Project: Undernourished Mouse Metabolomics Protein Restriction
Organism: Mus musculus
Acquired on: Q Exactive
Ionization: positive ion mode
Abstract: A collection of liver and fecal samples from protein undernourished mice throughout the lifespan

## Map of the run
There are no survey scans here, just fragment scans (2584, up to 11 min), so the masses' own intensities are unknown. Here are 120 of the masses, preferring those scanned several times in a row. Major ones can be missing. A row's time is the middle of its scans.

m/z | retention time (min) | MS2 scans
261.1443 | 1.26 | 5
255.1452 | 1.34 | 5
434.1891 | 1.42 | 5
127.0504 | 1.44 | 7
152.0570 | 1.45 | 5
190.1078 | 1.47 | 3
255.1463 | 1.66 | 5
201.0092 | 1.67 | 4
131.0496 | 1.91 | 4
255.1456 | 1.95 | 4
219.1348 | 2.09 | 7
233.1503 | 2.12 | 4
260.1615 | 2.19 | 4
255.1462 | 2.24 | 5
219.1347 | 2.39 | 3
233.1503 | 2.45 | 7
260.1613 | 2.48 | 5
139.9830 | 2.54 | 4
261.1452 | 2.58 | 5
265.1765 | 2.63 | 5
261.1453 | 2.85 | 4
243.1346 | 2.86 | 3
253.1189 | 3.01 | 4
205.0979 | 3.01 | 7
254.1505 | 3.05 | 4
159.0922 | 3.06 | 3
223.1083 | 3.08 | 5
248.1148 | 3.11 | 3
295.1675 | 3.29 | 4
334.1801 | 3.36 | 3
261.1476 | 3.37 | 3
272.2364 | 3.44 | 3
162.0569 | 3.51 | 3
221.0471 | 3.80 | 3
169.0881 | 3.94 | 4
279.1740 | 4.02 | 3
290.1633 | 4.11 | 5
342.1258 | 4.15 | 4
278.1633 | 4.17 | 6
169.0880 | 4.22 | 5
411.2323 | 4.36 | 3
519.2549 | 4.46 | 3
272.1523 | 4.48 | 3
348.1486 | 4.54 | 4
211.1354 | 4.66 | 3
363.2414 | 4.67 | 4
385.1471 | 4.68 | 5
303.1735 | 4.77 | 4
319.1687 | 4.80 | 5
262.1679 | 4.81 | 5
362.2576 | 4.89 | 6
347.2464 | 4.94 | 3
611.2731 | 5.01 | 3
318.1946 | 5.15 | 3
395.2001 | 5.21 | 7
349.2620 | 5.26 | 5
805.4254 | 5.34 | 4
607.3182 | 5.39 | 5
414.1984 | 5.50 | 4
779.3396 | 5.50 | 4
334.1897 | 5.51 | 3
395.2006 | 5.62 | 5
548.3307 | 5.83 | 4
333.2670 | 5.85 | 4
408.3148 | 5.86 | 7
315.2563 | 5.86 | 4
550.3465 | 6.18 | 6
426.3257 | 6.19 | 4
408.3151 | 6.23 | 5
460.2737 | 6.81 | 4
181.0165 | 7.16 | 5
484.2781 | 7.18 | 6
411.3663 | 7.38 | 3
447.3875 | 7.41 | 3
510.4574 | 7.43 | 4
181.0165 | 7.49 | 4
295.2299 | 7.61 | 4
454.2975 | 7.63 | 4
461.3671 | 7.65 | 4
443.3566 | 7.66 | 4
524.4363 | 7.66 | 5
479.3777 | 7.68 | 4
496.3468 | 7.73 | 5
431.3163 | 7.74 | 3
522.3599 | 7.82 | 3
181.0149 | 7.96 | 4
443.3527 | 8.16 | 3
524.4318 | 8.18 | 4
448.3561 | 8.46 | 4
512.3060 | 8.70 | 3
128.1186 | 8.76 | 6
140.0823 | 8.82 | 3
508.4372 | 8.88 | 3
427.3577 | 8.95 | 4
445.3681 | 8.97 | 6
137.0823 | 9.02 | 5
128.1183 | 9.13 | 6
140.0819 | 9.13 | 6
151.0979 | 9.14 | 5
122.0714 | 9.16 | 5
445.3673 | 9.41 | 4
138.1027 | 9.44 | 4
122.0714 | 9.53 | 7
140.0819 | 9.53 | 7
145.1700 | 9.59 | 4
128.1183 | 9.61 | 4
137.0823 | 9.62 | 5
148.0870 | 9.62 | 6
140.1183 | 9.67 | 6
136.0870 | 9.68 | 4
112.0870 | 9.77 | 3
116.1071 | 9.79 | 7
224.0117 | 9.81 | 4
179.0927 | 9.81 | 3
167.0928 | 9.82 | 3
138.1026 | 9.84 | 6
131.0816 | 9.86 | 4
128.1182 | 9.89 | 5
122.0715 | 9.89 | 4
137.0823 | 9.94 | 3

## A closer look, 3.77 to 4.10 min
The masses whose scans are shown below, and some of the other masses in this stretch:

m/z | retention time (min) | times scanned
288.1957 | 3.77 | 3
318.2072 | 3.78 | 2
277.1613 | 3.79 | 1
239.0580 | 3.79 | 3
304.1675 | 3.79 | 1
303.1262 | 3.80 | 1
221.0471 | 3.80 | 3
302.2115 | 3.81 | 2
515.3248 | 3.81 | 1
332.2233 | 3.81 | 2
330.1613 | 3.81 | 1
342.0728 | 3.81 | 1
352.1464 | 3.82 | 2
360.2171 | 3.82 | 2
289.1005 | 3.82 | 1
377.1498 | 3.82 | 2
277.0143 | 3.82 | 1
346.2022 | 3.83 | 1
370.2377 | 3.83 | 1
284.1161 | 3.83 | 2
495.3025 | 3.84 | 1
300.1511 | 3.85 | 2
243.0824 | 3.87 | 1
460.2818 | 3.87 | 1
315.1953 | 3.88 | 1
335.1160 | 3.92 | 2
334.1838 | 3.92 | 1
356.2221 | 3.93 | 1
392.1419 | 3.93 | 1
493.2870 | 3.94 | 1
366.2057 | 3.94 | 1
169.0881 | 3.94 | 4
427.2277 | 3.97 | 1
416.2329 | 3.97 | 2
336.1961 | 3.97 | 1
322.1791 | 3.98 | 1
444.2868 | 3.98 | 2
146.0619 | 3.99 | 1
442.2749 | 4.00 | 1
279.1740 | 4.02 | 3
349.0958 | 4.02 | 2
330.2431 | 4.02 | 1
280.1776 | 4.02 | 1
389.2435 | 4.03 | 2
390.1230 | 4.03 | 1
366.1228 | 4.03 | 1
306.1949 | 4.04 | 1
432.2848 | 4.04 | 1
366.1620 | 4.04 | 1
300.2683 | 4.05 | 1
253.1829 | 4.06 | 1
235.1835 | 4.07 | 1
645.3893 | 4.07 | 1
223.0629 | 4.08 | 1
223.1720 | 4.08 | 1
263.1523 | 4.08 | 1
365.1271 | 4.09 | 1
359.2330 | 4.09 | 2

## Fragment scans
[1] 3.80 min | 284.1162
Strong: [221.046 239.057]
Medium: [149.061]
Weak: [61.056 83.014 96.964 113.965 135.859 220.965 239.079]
Tentative composition C13H18NO6+. A better scan would help confirm this.
Assigned peaks: 83.014 C4H3O2+ | 149.061 C9H9O2+ (loss of C4H9NO4) | 221.046 C11H9O5+ | 239.057 C11H11O6+ (loss of C2H7N)

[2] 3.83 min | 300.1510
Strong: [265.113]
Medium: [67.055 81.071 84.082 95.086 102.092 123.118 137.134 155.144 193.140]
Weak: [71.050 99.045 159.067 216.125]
Tentative composition C11H26NO6S+. A better scan would help confirm this.
Assigned peaks: 67.055 C5H7+ | 71.050 C4H7O+ | 81.071 C6H9+ | 95.086 C7H11+ | 99.045 C5H7O2+ | 123.118 C9H15+ | 137.134 C10H17+ | 155.144 C10H19O+ | 159.067 C7H11O4+ | 216.125 C10H18NO4+ | 265.113 C11H21O5S+ (loss of H2O + NH3)

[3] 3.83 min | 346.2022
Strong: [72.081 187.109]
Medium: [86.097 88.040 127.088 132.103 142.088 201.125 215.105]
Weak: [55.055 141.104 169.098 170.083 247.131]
Tentative composition C15H28N3O6+. A better scan would help confirm this.
Assigned peaks: 55.055 C4H7+ | 72.081 C4H10N+ | 86.097 C5H12N+ | 88.040 C3H6NO2+ | 127.088 C6H11N2O+ | 132.103 C6H14NO2+ | 141.104 C7H13N2O+ | 142.088 C7H12NO2+ | 169.098 C8H13N2O2+ (loss of C7H15NO4) | 170.083 C8H12NO3+ (loss of C7H16N2O3) | 187.109 C8H15N2O3+ (loss of C7H13NO3) | 247.131 C10H19N2O5+ (loss of C5H9NO)
Structure candidates for C15H27N3O6 [M+H]+, most likely first: Val-Asp-Ile, CCC(C)C(NC(=O)C(CC(=O)O)NC(=O)C(N)C(C)C)C(=O)O (0.07) | Asp-Val-Ile, CCC(C)C(NC(=O)C(NC(=O)C(N)CC(=O)O)C(C)C)C(=O)O (0.04) | Val-Asp-Leu, CC(C)CC(NC(=O)C(CC(=O)O)NC(=O)C(N)C(C)C)C(=O)O (0.03) | Val-Ile-Asp, CCC(C)C(NC(=O)C(N)C(C)C)C(=O)NC(CC(=O)O)C(=O)O (0.03) | not listed (0.83)

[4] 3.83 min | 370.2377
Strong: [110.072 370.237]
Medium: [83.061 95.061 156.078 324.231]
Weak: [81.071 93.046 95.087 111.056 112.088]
Tentative composition C18H32N3O5+. A better scan would help confirm this.
Assigned peaks: 83.061 C4H7N2+ | 93.046 C5H5N2+ | 95.061 C5H7N2+ | 110.072 C5H8N3+ | 112.088 C5H10N3+ | 324.231 C17H30N3O3+ (loss of CH2O2) | 370.237 C18H32N3O5+ precursor

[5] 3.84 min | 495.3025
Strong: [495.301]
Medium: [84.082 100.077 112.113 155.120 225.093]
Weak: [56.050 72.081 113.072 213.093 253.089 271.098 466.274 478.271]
Ion C28H39N4O4+, likely [M+H]+ of C28H38N4O4; structure open. A better scan would help confirm this.
Assigned peaks: 56.050 C3H6N+ | 72.081 C4H10N+ | 84.082 C5H10N+ | 100.077 C5H10NO+ | 112.113 C7H14N+ | 113.072 C5H9N2O+ | 155.120 C8H15N2O+ | 213.093 C14H13O2+ | 225.093 C15H13O2+ | 466.274 C27H36N3O4+ (loss of CH3N) | 478.271 C28H36N3O4+ (loss of NH3) | 495.301 C28H39N4O4+ precursor
Structure candidates for C28H38N4O4 [M+H]+, most likely first: O=C1CC2NCCCNCCCCN(CCCN1)C(=O)CCc1ccc(O)c(c1)Oc1ccc2cc1 (in silico) (0.10) | O=C1CC(c2ccc(O)cc2)NCCCNCCCCN(C(=O)C=Cc2ccc(O)cc2)CCCN1 (0.03) | not listed (0.87)

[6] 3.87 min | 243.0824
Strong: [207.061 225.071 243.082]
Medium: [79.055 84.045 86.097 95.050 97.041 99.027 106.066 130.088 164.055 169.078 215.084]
Tentative composition C10H15N2O3S+.
Assigned peaks: 79.055 C6H7+ (loss of C4H8N2O3S) | 84.045 C4H6NO+ (loss of C6H9NO2S) | 86.097 C5H12N+ (loss of C5H3NO3S) | 95.050 C6H7O+ (loss of C4H8N2O2S) | 97.041 C4H5N2O+ (loss of C6H10O2S) | 99.027 C5H7S+ (loss of C5H8N2O3) | 106.066 C7H8N+ (loss of C3H7NO3S) | 130.088 C6H12NO2+ (loss of C4H3NOS) | 164.055 C9H10NS+ (loss of CH5NO3) | 169.078 C8H13N2S+ (loss of C2H2O3) | 207.061 C10H11N2OS+ (loss of 2 H2O) | 215.084 C9H15N2O2S+ (loss of CO) | 225.071 C10H13N2O2S+ (loss of H2O) | 243.082 C10H15N2O3S+ precursor
Structure candidates for C10H14N2O3S [M+H]+, most likely first: alpha-Dehydrobiotin, O=C(O)C=CCCC1SCC2NC(=O)NC21 (0.46) | not listed (0.54)

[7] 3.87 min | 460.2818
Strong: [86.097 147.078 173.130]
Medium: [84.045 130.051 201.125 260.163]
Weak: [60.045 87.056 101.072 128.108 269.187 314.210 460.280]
Ion C20H38N5O7+, likely [M+H]+ of C20H37N5O7; structure open. A better scan would help confirm this.
Assigned peaks: 60.045 C2H6NO+ | 84.045 C4H6NO+ | 86.097 C5H12N+ | 87.056 C3H7N2O+ | 128.108 C7H14NO+ | 130.051 C5H8NO3+ | 147.078 C5H11N2O3+ | 173.130 C8H17N2O2+ | 260.163 C11H22N3O4+ | 460.280 C20H38N5O7+ precursor

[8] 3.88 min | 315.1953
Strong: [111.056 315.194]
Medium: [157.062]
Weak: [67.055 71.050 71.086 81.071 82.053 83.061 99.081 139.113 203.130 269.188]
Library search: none. No confident formula. By mass alone: 111.056 C5H7N2O+, 83.061 C4H7N2+.

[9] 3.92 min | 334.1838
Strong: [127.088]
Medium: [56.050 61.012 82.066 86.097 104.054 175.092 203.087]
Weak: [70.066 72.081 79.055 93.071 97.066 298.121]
Ion C14H28N3O4S+, likely [M+H]+ of C14H27N3O4S; structure open. A better scan would help confirm this.
Assigned peaks: 56.050 C3H6N+ | 61.012 C2H5S+ | 70.066 C4H8N+ | 72.081 C4H10N+ | 79.055 C6H7+ | 82.066 C5H8N+ | 86.097 C5H12N+ | 93.071 C7H9+ | 97.066 C6H9O+ | 104.054 C4H10NS+ | 127.088 C6H11N2O+ | 175.092 C7H15N2OS+ (loss of C7H13NO3)
Structure candidates for C14H27N3O4S [M+H]+, most likely first: Ala-Met-Ile, CCC(C)C(NC(=O)C(CCSC)NC(=O)C(C)N)C(=O)O (0.18) | not listed (0.82)

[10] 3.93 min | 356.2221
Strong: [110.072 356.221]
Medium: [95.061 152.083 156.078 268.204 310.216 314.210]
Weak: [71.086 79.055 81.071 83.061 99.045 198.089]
Likely N(alpha)-acetyl-N(tele)-(1,4-dihydroxynonan-3-yl)-histidine, CCCCCC(O)C(CCO)n1cnc(CC(NC(C)=O)C(=O)O)c1 (C17H29N3O5, [M+H]+). Class: Carboxylic acids and derivatives.
Assigned peaks: 71.086 C5H11+ | 79.055 C6H7+ | 81.071 C6H9+ | 83.061 C4H7N2+ | 95.061 C5H7N2+ | 99.045 C5H7O2+ | 110.072 C5H8N3+ histidine immonium | 152.083 C7H10N3O+ | 268.204 C14H26N3O2+ (loss of C3H4O3) | 310.216 C16H28N3O3+ (loss of CH2O2) | 314.210 C15H28N3O4+ (loss of C2H2O) | 356.221 C17H30N3O5+ precursor
Structure candidates for C17H29N3O5 [M+H]+, most likely first: N(alpha)-acetyl-N(tele)-(1,4-dihydroxynonan-3-yl)-histidine, CCCCCC(O)C(CCO)n1cnc(CC(NC(C)=O)C(=O)O)c1 (0.77) | not listed (0.23)

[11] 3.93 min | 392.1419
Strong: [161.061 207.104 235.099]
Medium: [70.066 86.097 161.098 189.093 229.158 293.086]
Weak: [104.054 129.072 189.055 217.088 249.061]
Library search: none. No confident formula. By mass alone: 86.097 C5H12N+, 70.066 C4H8N+. Often a marker: 86.097 (leucine or isoleucine immonium), 70.066 (proline immonium); isomers are possible.

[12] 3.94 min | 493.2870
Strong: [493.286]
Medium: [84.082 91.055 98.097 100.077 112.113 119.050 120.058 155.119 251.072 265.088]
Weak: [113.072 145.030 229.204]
Ion C28H37N4O4+, likely [M+H]+ of C28H36N4O4; structure open.
Assigned peaks: 84.082 C5H10N+ | 91.055 C7H7+ | 98.097 C6H12N+ | 100.077 C5H10NO+ | 112.113 C7H14N+ | 113.072 C5H9N2O+ | 119.050 C8H7O+ | 145.030 C9H5O2+ | 155.119 C8H15N2O+ | 229.204 C11H25N4O+ | 251.072 C16H11O3+ | 265.088 C17H13O3+ | 493.286 C28H37N4O4+ precursor
Structure candidates for C28H36N4O4 [M+H]+, most likely first: O=C1C2c3cc(ccc3OC2c2ccc(O)cc2)C2CC(O)=NCCCN1CCCCNCCCN2 (0.24) | O=C1CC2NCCCNCCCCN(CCCN1)C(=O)C=Cc1ccc(O)c(c1)Oc1ccc2cc1 (0.20) | O=C1CC2NCCCNCCCCN(CCCN1)C(=O)C1c3c(cccc32)OC1c1ccc(O)cc1 (0.06) | O=C1CC2NCCCCNCCCN(CCCN1)C(=O)C1c3cc2ccc3OC1c1ccc(O)cc1 (0.03) | not listed (0.47)

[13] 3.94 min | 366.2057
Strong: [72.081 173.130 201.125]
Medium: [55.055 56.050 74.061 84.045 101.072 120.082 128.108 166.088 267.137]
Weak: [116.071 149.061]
Ion C18H28N3O5+, likely [M+H]+ of C18H27N3O5; structure open. Class: Polypeptides.
Assigned peaks: 55.055 C4H7+ | 56.050 C3H6N+ | 72.081 C4H10N+ | 74.061 C3H8NO+ | 84.045 C4H6NO+ | 101.072 C4H9N2O+ | 116.071 C5H10NO2+ | 120.082 C8H10N+ | 128.108 C7H14NO+ | 149.061 C9H9O2+ | 166.088 C9H12NO2+ | 173.130 C8H17N2O2+ (loss of C10H11NO3) | 201.125 C9H17N2O3+ (loss of C9H11NO2)
Structure candidates for C18H27N3O5 [M+H]+, most likely first: Val-Thr-Phe, CC(C)C(N)C(=O)NC(C(=O)NC(Cc1ccccc1)C(=O)O)C(C)O (0.26) | Thr-Val-Phe, CC(C)C(NC(=O)C(N)C(C)O)C(=O)NC(Cc1ccccc1)C(=O)O (0.08) | not listed (0.66)

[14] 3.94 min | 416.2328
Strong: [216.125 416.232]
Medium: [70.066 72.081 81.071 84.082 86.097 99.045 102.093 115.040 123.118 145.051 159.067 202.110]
Ion C20H34NO8+, likely [M+H]+ of C20H33NO8; structure open. A better scan would help confirm this.
Assigned peaks: 70.066 C4H8N+ | 72.081 C4H10N+ | 81.071 C6H9+ | 84.082 C5H10N+ | 86.097 C5H12N+ | 99.045 C5H7O2+ | 102.093 C5H12NO+ | 115.040 C5H7O3+ | 123.118 C9H15+ | 145.051 C6H9O4+ | 159.067 C7H11O4+ | 202.110 C9H16NO4+ | 216.125 C10H18NO4+ | 416.232 C20H34NO8+ precursor

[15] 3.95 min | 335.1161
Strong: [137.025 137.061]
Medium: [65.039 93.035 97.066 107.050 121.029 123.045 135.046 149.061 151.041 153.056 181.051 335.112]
Ion C17H19O7+, likely [M+H]+ of C17H18O7; structure open.
Assigned peaks: 65.039 C5H5+ | 93.035 C6H5O+ | 97.066 C6H9O+ | 107.050 C7H7O+ | 121.029 C7H5O2+ | 123.045 C7H7O2+ | 135.046 C8H7O2+ | 137.025 C7H5O3+ (loss of C10H14O4) | 137.061 C8H9O2+ (loss of C9H10O5) | 149.061 C9H9O2+ (loss of C8H10O5) | 151.041 C8H7O3+ (loss of C9H12O4) | 153.056 C8H9O3+ (loss of C9H10O4) | 181.051 C9H9O4+ (loss of C8H10O3) | 335.112 C17H19O7+ precursor
Structure candidates for C17H18O7 [M+H]+, most likely first: COc1cc(CO)ccc1OC(CO)C(=O)c1ccc(O)c(O)c1 (in silico) (0.19) | not listed (0.81)

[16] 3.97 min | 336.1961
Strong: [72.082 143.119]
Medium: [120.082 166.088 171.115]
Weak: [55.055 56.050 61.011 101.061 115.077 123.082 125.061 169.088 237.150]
Tentatively Ala-Val-Phe, CC(N)C(=O)NC(C(=O)NC(Cc1ccccc1)C(=O)O)C(C)C or a related isomer (C17H25N3O4, [M+H]+). Class: Polypeptides.
Assigned peaks: 55.055 C4H7+ | 72.082 C4H10N+ | 101.061 C5H9O2+ | 120.082 C8H10N+ | 123.082 C8H11O+ | 125.061 C7H9O2+ | 143.119 C7H15N2O+ (loss of C10H11NO3) | 166.088 C9H12NO2+ (loss of C8H14N2O2) | 171.115 C8H15N2O2+ (loss of C9H11NO2)
Structure candidates for C17H25N3O4 [M+H]+, most likely first: Ala-Val-Phe, CC(N)C(=O)NC(C(=O)NC(Cc1ccccc1)C(=O)O)C(C)C (0.25) | Val-Ala-Phe, CC(NC(=O)C(N)C(C)C)C(=O)NC(Cc1ccccc1)C(=O)O (0.07) | not listed (0.68)

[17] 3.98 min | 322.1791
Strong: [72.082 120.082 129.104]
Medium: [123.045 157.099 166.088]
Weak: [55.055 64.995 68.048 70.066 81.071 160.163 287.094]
Tentatively Val-Gly-Phe, CC(C)C(N)C(=O)NCC(=O)NC(Cc1ccccc1)C(=O)O or a related isomer (C16H23N3O4, [M+H]+). Class: Polypeptides.
Assigned peaks: 70.066 C4H8N+ | 72.082 C4H10N+ | 120.082 C8H10N+ | 123.045 C7H7O2+ (loss of C9H17N3O2) | 129.104 C6H13N2O+ (loss of C10H11NO3) | 157.099 C7H13N2O2+ (loss of C9H11NO2) | 166.088 C9H12NO2+ (loss of C7H12N2O2)

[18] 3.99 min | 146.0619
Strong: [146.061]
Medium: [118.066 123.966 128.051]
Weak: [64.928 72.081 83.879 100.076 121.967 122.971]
Tentative composition C9H8NO+. A better scan would help confirm this.

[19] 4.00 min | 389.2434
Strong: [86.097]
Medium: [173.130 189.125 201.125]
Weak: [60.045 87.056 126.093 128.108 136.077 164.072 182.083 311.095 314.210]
Ion C17H33N4O6+, likely [M+H]+ of C17H32N4O6; structure open. Class: Polypeptides.
Assigned peaks: 60.045 C2H6NO+ | 86.097 C5H12N+ | 87.056 C3H7N2O+ | 128.108 C7H14NO+ | 164.072 C9H10NO2+ | 173.130 C8H17N2O2+ | 182.083 C9H12NO3+ | 189.125 C8H17N2O3+ | 314.210 C15H28N3O4+ (loss of C2H5NO2)

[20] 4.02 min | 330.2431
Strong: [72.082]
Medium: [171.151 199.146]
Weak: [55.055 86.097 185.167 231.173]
Ion C16H32N3O4+, likely [M+H]+ of C16H31N3O4; structure open. A better scan would help confirm this.
Assigned peaks: 55.055 C4H7+ | 72.082 C4H10N+ | 86.097 C5H12N+ | 171.151 C9H19N2O+ (loss of C7H13NO3)

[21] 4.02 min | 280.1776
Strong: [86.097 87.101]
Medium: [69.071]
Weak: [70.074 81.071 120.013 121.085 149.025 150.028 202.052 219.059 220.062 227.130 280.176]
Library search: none. No confident formula. By mass alone: 86.097 C5H12N+, 69.071 C5H9+. Often a marker: 86.097 (leucine or isoleucine immonium); isomers are possible.

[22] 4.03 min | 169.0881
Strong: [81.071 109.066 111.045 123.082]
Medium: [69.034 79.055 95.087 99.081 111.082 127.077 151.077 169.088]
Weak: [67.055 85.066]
Tentative composition C9H13O3+. A better scan would help confirm this.
Assigned peaks: 67.055 C5H7+ (loss of C4H6O3) | 69.034 C4H5O+ (loss of C5H8O2) | 79.055 C6H7+ (loss of C3H6O3) | 81.071 C6H9+ (loss of C3H4O3) | 85.066 C5H9O+ (loss of C4H4O2) | 95.087 C7H11+ (loss of C2H2O3) | 99.081 C6H11O+ (loss of C3H2O2) | 109.066 C7H9O+ (loss of C2H4O2) | 111.045 C6H7O2+ (loss of C3H6O) | 111.082 C7H11O+ (loss of C2H2O2) | 123.082 C8H11O+ (loss of CH2O2) | 127.077 C7H11O2+ (loss of C2H2O) | 151.077 C9H11O2+ (loss of H2O) | 169.088 C9H13O3+ precursor
Structure candidates for C9H12O3 [M+H]+, most likely first: 3-methyl-2-(3-oxobutyl)-2H-furan-5-one, CC(=O)CCC1OC(=O)C=C1C (0.15) | Epoxyoxophorone, CC1(C)CC(=O)C2OC2(C)C1=O (0.03) | 2-(3-oxobutyl)cyclopentane-1,3-dione, CC(=O)CCC1C(=O)CCC1=O (0.03) | not listed (0.79)

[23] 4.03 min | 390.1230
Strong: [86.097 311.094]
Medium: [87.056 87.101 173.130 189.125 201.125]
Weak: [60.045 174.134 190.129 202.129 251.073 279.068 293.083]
Tentative composition C19H20NO8+. Another ion of the same compound would help confirm this.
Assigned peaks: 60.045 C2H6NO+ | 86.097 C5H12N+ | 201.125 C14H17O+ (loss of C5H3NO7) | 251.073 C16H11O3+ (loss of C3H9NO5) | 279.068 C17H11O4+ | 293.083 C18H13O4+ | 311.094 C18H15O5+ (loss of CH5NO3)

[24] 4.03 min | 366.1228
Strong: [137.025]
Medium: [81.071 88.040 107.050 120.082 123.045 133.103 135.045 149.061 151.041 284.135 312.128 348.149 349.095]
Tentative composition C17H20NO8+.
Assigned peaks: 81.071 C6H9+ | 107.050 C7H7O+ | 123.045 C7H7O2+ | 133.103 C10H13+ | 135.045 C8H7O2+ | 137.025 C7H5O3+ | 149.061 C9H9O2+ | 151.041 C8H7O3+ | 349.095 C17H17O8+ (loss of NH3)
Structure candidates for C17H16O8 [M+NH4]+, most likely first: crassifogenin C, O=C(c1ccc(O)c(O)c1)C(O)CC1(c2ccc(O)c(O)c2)OC1O (0.21) | applanatumol D, O=C(CC12CCC3OC(=O)C(O)C31COC2=O)c1cc(O)ccc1O (0.05) | not listed (0.74)

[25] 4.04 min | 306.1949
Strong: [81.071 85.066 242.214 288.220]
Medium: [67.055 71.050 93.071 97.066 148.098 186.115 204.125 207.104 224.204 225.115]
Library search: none. No confident formula. By mass alone: 93.071 C7H9+, 81.071 C6H9+, 67.055 C5H7+.

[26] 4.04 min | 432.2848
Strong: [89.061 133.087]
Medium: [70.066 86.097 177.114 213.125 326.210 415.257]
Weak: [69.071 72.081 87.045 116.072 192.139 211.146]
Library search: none. No confident formula. Precursor loses NH3 to 415.257. By mass alone: 116.072 C5H10NO2+, 89.061 C4H9O2+, 87.045 C4H7O2+, 86.097 C5H12N+, 72.081 C4H10N+, 70.066 C4H8N+, 69.071 C5H9+. Often a marker: 89.061 (polyethylene glycol unit), 86.097 (leucine or isoleucine immonium), 70.066 (proline immonium); isomers are possible.

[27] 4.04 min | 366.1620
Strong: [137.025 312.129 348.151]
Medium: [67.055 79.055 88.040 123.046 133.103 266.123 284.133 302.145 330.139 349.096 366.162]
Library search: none. Formula candidates: C22H25NO2P+, score 0.66. If right, neutral C22H24NO2P, [M+H]+. Precursor loses H2O to 348.151, 2 H2O to 330.139. By mass alone: 88.040 C3H6NO2+, 79.055 C6H7+, 67.055 C5H7+.

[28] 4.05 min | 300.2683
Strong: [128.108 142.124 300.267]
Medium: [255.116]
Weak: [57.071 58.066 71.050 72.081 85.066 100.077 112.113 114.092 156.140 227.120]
Tentative composition C16H34N3O2+. A better scan would help confirm this.
Assigned peaks: 57.071 C4H9+ | 58.066 C3H8N+ | 71.050 C4H7O+ | 72.081 C4H10N+ | 85.066 C5H9O+ | 100.077 C5H10NO+ | 112.113 C7H14N+ (loss of C9H20N2O2) | 114.092 C6H12NO+ (loss of C10H22N2O) | 128.108 C7H14NO+ (loss of C9H20N2O) | 142.124 C8H16NO+ (loss of C8H18N2O) | 156.140 C9H18NO+ (loss of C7H16N2O) | 300.267 C16H34N3O2+ precursor

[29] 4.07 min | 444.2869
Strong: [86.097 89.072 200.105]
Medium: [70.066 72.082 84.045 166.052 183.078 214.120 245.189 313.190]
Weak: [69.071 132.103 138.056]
Ion C20H38N5O6+, likely [M+H]+ of C20H37N5O6; structure open. A better scan would help confirm this.
Assigned peaks: 69.071 C5H9+ | 70.066 C4H8N+ | 72.082 C4H10N+ | 84.045 C4H6NO+ | 86.097 C5H12N+ | 89.072 C3H9N2O+ | 132.103 C6H14NO2+ | 138.056 C7H8NO2+ | 166.052 C8H8NO3+ | 183.078 C8H11N2O3+ | 245.189 C17H25O+ (loss of C3H13N5O5)

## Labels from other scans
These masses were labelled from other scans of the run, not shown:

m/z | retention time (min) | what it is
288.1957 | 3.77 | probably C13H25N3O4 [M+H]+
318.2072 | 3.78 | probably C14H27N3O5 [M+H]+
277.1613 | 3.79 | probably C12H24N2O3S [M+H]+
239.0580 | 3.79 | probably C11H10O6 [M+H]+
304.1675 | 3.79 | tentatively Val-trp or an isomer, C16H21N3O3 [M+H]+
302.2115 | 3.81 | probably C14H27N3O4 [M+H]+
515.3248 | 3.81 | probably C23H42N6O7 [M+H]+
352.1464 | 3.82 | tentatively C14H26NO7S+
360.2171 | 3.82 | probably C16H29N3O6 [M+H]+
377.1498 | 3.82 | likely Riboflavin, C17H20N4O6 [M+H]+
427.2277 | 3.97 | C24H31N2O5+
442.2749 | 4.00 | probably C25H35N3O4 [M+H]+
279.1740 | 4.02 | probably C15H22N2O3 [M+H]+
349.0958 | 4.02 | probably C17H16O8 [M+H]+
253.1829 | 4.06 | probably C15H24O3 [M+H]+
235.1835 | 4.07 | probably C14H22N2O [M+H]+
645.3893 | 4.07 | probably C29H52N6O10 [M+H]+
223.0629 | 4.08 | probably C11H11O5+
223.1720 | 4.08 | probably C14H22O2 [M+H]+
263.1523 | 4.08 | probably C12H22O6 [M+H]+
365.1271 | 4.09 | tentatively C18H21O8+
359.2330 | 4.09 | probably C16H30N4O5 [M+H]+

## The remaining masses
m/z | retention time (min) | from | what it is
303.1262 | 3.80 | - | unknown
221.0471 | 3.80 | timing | probably [M+H-H2O]+ of the molecule that gives 239.0580 (C11H10O6)
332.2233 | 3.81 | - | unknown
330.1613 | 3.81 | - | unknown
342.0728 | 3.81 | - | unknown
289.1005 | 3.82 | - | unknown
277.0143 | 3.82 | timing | probably [M+K]+ of the molecule that gives 239.0580 (C11H10O6)
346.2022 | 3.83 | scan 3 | tentatively C15H28N3O6+
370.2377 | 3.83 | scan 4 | tentatively C18H32N3O5+
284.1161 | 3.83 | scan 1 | tentatively C13H18NO6+
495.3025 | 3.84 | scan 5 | probably C28H38N4O4 [M+H]+
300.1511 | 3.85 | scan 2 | tentatively C11H26NO6S+
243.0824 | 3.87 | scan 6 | tentatively C10H15N2O3S+
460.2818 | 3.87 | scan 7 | probably C20H37N5O7 [M+H]+
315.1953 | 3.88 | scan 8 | unknown
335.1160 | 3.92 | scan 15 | probably C17H18O7 [M+H]+
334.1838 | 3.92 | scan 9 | probably C14H27N3O4S [M+H]+
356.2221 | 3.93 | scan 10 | likely N(alpha)-acetyl-N(tele)-(1,4-dihydroxynonan-3-yl)-histidine, C17H29N3O5 [M+H]+
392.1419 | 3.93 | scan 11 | unknown
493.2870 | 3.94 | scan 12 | probably C28H36N4O4 [M+H]+
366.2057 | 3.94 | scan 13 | probably C18H27N3O5 [M+H]+
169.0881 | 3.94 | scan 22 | tentatively C9H13O3+
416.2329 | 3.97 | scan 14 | probably C20H33NO8 [M+H]+
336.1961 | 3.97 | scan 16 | tentatively Ala-Val-Phe or an isomer, C17H25N3O4 [M+H]+
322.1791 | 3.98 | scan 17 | tentatively Val-Gly-Phe or an isomer, C16H23N3O4 [M+H]+
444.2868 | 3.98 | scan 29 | probably C20H37N5O6 [M+H]+
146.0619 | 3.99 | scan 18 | tentatively C9H8NO+
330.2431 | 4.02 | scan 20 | probably C16H31N3O4 [M+H]+
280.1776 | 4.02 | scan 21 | unknown
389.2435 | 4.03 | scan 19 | probably C17H32N4O6 [M+H]+
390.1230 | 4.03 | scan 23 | tentatively C19H20NO8+
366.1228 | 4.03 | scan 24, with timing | probably [M+NH4]+ of the molecule that gives 349.0958 (C17H16O8)
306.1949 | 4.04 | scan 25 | unknown
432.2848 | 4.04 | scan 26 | unknown
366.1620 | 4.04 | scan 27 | unknown
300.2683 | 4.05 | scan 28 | tentatively C16H34N3O2+

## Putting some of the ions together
- At 3.79 min, 3 masses probably come from one molecule, C11H10O6: 239.0580 [M+H]+, 277.0143 [M+K]+ and 221.0471 [M+H-H2O]+.
- At 4.02 min, 2 masses probably come from one molecule, C17H16O8: 349.0958 [M+H]+ and 366.1228 [M+NH4]+.